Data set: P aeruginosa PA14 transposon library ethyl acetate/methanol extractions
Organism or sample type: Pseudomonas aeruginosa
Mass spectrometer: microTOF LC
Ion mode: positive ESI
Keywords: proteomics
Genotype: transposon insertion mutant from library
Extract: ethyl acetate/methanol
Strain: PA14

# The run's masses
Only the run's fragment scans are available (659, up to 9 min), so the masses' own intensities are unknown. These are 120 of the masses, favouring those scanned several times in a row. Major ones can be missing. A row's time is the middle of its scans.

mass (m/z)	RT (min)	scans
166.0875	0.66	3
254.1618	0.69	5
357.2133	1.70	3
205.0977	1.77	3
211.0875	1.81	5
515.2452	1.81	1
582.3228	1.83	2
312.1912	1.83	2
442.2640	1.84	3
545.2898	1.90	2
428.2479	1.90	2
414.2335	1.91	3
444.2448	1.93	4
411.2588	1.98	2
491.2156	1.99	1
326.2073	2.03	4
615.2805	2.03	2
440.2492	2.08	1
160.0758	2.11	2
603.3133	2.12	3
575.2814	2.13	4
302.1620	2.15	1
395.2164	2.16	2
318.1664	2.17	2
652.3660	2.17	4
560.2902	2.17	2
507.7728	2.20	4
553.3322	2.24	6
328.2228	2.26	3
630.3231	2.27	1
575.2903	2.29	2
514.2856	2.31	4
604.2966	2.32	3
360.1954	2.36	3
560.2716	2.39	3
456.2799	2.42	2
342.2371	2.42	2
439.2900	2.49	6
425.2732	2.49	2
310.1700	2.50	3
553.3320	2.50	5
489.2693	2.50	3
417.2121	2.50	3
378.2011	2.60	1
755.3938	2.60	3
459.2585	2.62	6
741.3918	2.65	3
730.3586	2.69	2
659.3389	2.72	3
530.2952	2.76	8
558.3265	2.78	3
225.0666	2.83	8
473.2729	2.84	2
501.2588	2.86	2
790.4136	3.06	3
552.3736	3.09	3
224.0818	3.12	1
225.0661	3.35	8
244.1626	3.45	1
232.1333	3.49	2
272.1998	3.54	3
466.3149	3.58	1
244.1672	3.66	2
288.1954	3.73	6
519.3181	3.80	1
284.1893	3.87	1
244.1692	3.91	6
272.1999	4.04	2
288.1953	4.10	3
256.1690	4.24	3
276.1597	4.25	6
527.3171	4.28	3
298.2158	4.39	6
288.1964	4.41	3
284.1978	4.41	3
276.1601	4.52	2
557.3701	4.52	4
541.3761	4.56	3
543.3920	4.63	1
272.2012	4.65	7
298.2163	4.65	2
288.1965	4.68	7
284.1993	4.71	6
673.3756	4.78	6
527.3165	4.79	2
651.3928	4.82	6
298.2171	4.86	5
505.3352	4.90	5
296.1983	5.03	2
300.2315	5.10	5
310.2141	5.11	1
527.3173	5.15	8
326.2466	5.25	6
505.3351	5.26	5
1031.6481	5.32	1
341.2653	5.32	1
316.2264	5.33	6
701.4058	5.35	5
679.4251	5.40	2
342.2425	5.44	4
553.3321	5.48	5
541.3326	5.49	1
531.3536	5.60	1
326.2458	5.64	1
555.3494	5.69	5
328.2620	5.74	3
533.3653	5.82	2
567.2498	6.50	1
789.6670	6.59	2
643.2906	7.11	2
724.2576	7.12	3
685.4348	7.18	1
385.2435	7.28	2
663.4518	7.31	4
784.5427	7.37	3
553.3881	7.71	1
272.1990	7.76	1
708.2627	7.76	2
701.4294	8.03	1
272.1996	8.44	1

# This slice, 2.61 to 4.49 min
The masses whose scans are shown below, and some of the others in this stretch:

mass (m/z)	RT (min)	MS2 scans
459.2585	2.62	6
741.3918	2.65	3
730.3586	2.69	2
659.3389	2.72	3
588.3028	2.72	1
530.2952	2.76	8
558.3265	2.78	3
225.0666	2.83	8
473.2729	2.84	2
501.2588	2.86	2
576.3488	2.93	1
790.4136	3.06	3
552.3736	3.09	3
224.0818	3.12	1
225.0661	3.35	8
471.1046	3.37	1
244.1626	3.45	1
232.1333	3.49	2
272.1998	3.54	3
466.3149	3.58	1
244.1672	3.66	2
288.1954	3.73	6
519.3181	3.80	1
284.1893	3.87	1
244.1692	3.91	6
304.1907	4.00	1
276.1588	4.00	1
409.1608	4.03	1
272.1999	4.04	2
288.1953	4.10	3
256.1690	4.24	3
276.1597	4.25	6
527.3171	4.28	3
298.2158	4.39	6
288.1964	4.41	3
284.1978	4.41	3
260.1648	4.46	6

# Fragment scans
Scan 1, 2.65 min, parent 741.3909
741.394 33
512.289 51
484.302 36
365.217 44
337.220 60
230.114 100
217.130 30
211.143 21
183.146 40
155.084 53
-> Best ion formula, uncertain: C36H53N8O9+. A better scan would help confirm this. Estimated probability 0.52.
Peak formulas, by exact mass: 741.394 C36H53N8O9+ precursor | 217.130 C8H17N4O3+ | 155.084 C12H11+
Ranked candidates for C36H52N8O9 [M+H]+: 0.28 CCC(C)C(NC(=O)C1CCCN1C(=O)CNC(=O)C1CCCN1C(=O)C(N)Cc1ccccc1)C(=O)N1CCCC1C(=O)NC(CC(N)=O)C(=O)O | 0.72 other

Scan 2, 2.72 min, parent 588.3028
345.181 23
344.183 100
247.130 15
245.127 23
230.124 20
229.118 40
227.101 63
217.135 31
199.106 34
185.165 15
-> C29H42N5O8+; most likely C29H41N5O8 as [M+H]+. No structure assigned. A better scan would help confirm this. Estimated probability 0.86.
Peak formulas, by exact mass: 247.130 C10H19N2O5+ | 229.118 C10H17N2O4+ | 227.101 C10H15N2O4+ | 217.135 C13H17N2O+ | 185.165 C10H21N2O+

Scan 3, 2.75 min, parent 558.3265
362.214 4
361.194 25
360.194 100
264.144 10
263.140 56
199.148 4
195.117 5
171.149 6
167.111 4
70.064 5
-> Likely CC(C)C(N)C(=O)NC(C(=O)N1CCCC1C(=O)N1CCCC1C(=O)NC(Cc1ccccc1)C(=O)O)C(C)C or a close isomer (C29H43N5O6, [M+H]+). Estimated probability 0.77. Class: Polypeptides.
Peak formulas, by exact mass: 360.194 C19H26N3O4+ | 263.140 C14H19N2O3+ | 199.148 C15H19+ | 195.117 C15H15+ | 171.149 C9H19N2O+ | 70.064 C4H8N+

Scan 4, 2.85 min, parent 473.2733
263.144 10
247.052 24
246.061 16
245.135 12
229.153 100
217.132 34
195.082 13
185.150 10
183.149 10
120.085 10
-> C25H37N4O5+; most likely C25H36N4O5 as [M+H]+. No structure assigned. A better scan would help confirm this. Estimated probability 0.75.
Peak formulas, by exact mass: 263.144 C19H19O+ | 245.135 C19H17+ | 229.153 C11H21N2O3+ | 217.132 C13H17N2O+ | 195.082 C14H11O+ | 183.149 C10H19N2O+
Ranked candidates for C25H36N4O5 [M+H]+: 0.14 CCC(C)C(NC(=O)C1CCCN1C(=O)C(Cc1ccccc1)NC(=O)C1CCCN1)C(=O)O (in silico) | 0.86 other

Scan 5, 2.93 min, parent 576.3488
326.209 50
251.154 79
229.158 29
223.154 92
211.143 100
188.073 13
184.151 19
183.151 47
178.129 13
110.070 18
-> C28H46N7O6+; most likely C28H45N7O6 as [M+H]+. No structure assigned. Estimated probability 0.88. Class: Polypeptides.
Peak formulas, by exact mass: 251.154 C17H19N2+ | 229.158 C16H21O+ | 211.143 C11H19N2O2+ | 183.151 C10H19N2O+ | 178.129 C5H16N5O2+ | 110.070 C5H8N3+
Ranked candidates for C28H45N7O6 [M+H]+: 0.18 CC(C)CC(NC(=O)C1CCCN1C(=O)C(CC(C)C)NC(=O)C(N)Cc1cnc[nH]1)C(=O)N1CCCC1C(=O)O | 0.07 CCC(C)C(NC(=O)C(N)Cc1cnc[nH]1)C(=O)N1CCCC1C(=O)NC(CC(C)C)C(=O)N1CCCC1C(=O)O (in silico) | 0.05 CCC(C)C(NC(=O)C1CCCN1C(=O)C(NC(=O)C(N)Cc1cnc[nH]1)C(C)CC)C(=O)N1CCCC1C(=O)O (in silico) | 0.03 CC(C)CC(N)C(=O)NC(Cc1cnc[nH]1)C(=O)N1CCCC1C(=O)NC(CC(C)C)C(=O)N1CCCC1C(=O)O (in silico) | 0.67 other

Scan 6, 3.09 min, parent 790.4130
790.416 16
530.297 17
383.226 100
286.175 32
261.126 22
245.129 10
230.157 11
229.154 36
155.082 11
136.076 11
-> Tentatively CCC(C)C(NC(=O)C1CCCN1C(=O)CNC(=O)C1CCCN1C(=O)C(Cc1ccccc1)NC(=O)C1CCCN1C(=O)C(N)Cc1ccc(O)cc1)C(=O)O or a related isomer (C41H55N7O9, [M+H]+). Estimated probability 0.59.
Peak formulas, by exact mass: 790.416 C41H56N7O9+ precursor | 245.129 C14H17N2O2+ | 229.154 C11H21N2O3+ | 155.082 C7H11N2O2+ | 136.076 C8H10NO+

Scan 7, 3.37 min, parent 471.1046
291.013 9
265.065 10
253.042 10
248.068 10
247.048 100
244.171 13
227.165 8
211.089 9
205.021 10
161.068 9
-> Composition C26H16N4NaO4+; not identified further. A better scan would help confirm this. Estimated probability 0.92.
Peak formulas, by exact mass: 205.021 C7H6N2NaO4+

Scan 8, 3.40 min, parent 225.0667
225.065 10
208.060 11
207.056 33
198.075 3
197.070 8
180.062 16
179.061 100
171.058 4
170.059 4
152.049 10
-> Best structure, with high confidence: phenazine-1-carboxylic acid, O=C(O)c1cccc2nc3ccccc3nc12 (C13H8N2O2, [M+H]+). Estimated probability 1.00. Class: Diazanaphthalenes.
Peak formulas, by exact mass: 225.065 C13H9N2O2+ precursor | 207.056 C13H7N2O+ (loss of H2O) | 197.070 C12H9N2O+ (loss of CO) | 179.061 C12H7N2+ (loss of CH2O2) | 170.059 C11H8NO+ (loss of C2HNO) | 152.049 C11H6N+ (loss of C2H3NO2)
Ranked candidates for C13H8N2O2 [M+H]+: 1.00 phenazine-1-carboxylic acid, O=C(O)c1cccc2nc3ccccc3nc12 | 0.00 other

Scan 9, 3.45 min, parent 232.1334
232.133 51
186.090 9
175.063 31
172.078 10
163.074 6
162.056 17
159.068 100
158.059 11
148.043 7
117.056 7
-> Best ion formula, uncertain: C14H18NO2+. A better scan would help confirm this. Estimated probability 0.73.
Peak formulas, by exact mass: 232.133 C14H18NO2+ precursor | 186.090 C12H12NO+ (loss of C2H6O) | 172.078 C11H10NO+ (loss of C3H8O) | 163.074 C10H11O2+ (loss of C4H7N) | 162.056 C9H8NO2+ (loss of C5H10) | 158.059 C10H8NO+ (loss of C4H10O)
Ranked candidates for C14H17NO2 [M+H]+: 0.32 1-hydroxy-2-pentylquinolin-4-one, CCCCCc1cc(=O)c2ccccc2n1O | 0.68 other

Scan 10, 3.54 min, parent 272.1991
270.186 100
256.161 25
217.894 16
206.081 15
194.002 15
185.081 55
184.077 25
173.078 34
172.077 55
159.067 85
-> Best ion formula, uncertain: C18H26NO+. A better scan would help confirm this.

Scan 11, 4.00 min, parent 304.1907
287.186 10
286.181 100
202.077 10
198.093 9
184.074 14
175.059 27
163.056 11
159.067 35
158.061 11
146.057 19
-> Best ion formula, uncertain: C18H26NO3+. Estimated probability 0.74.
Peak formulas, by exact mass: 286.181 C18H24NO2+ (loss of H2O) | 163.056 C13H7+ | 158.061 C10H8NO+

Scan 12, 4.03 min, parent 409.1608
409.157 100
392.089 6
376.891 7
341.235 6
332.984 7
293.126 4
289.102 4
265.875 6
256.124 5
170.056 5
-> Best ion formula, uncertain: C22H26NaO6+. A better scan would help confirm this.

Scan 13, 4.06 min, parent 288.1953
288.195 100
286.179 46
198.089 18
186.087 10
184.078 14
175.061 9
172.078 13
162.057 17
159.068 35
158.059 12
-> Composition C18H26NO2+; not identified further.

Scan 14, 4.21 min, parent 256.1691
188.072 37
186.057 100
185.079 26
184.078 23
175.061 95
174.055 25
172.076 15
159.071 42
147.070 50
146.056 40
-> Best ion formula, uncertain: C17H22NO+. A better scan would help confirm this. Much of the strong signal is not assigned to this ion.

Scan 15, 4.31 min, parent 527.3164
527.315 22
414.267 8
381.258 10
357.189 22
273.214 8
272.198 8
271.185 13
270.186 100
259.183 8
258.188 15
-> Tentatively Rha-C10-C10, CCCCCCCC(CC(=O)O)OC(=O)CC(CCCCCCC)OC1OC(C)C(O)C(O)C1O or a related isomer (C26H48O9, [M+Na]+). A better scan would help confirm this. Estimated probability 0.63.
Peak formulas, by exact mass: 527.315 C26H48NaO9+ precursor | 381.258 C20H38NaO5+ | 271.185 C13H28NaO4+
Ranked candidates for C26H48O9 [M+Na]+: 0.33 Rha-C10-C10, CCCCCCCC(CC(=O)O)OC(=O)CC(CCCCCCC)OC1OC(C)C(O)C(O)C1O | 0.67 other

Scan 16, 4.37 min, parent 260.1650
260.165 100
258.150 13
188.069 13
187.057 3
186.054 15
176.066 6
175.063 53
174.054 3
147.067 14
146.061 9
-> C16H22NO2+; most likely C16H21NO2 as [M+H]+. No structure assigned. Estimated probability 0.78.
Peak formulas, by exact mass: 260.165 C16H22NO2+ precursor | 188.069 C11H10NO2+ (loss of C5H12) | 174.054 C10H8NO2+ (loss of C6H14) | 146.061 C9H8NO+
Ranked candidates for C16H21NO2 [M+H]+: 0.38 2-heptyl-3-hydroxy-4(1H)-Quinolone, CCCCCCCc1nc2ccccc2c(O)c1O | 0.62 other

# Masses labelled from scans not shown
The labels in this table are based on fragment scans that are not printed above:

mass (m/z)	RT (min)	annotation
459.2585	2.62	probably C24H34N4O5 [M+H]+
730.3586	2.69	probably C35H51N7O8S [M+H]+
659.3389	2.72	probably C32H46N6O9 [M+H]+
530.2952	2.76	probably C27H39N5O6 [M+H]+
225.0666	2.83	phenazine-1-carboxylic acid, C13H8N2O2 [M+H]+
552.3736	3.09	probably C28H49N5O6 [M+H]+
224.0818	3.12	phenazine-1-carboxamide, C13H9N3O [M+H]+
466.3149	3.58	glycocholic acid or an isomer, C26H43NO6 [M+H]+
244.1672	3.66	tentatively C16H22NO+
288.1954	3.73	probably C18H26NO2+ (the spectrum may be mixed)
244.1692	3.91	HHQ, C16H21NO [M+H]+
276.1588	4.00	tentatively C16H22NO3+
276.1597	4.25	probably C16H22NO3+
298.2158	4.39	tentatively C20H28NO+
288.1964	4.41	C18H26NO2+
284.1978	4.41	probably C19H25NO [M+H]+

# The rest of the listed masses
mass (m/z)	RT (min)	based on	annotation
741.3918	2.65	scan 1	tentatively C36H53N8O9+
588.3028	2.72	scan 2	probably C29H41N5O8 [M+H]+
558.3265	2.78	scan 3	likely CC(C)C(N)C(=O)NC(C(=O)N1CCCC1C(=O)N1CCCC1C(=O)NC(Cc1ccccc1)C(=O)O)C(C)C or an isomer, C29H43N5O6 [M+H]+
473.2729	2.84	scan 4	probably C25H36N4O5 [M+H]+
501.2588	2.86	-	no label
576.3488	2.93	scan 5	probably C28H45N7O6 [M+H]+
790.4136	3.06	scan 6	tentatively CCC(C)C(NC(=O)C1CCCN1C(=O)CNC(=O)C1CCCN1C(=O)C(Cc1ccccc1)NC(=O)C1CCCN1C(=O)C(N)Cc1ccc(O)cc1)C(=O)O or an isomer, C41H55N7O9 [M+H]+
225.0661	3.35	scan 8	phenazine-1-carboxylic acid, C13H8N2O2 [M+H]+
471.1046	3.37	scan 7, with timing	probably [2M+Na]+ of the molecule that gives 225.0661 (phenazine-1-carboxylic acid)
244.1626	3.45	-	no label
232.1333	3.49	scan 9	tentatively C14H18NO2+
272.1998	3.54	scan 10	tentatively C18H26NO+
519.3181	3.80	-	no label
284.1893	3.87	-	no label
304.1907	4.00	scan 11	tentatively C18H26NO3+
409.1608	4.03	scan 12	tentatively C22H26NaO6+
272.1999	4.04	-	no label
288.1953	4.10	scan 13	probably C18H26NO2+
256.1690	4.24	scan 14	tentatively C17H22NO+ (the spectrum may be mixed)
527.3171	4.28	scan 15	tentatively Rha-C10-C10 or an isomer, C26H48O9 [M+Na]+
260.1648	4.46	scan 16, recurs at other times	probably C16H21NO2 [M+H]+ (perhaps background, or a peak's tail)

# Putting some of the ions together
- At 3.35 min, 2 masses probably come from one molecule, phenazine-1-carboxylic acid (C13H8N2O2): 225.0661 [M+H]+ and 471.1046 [2M+Na]+.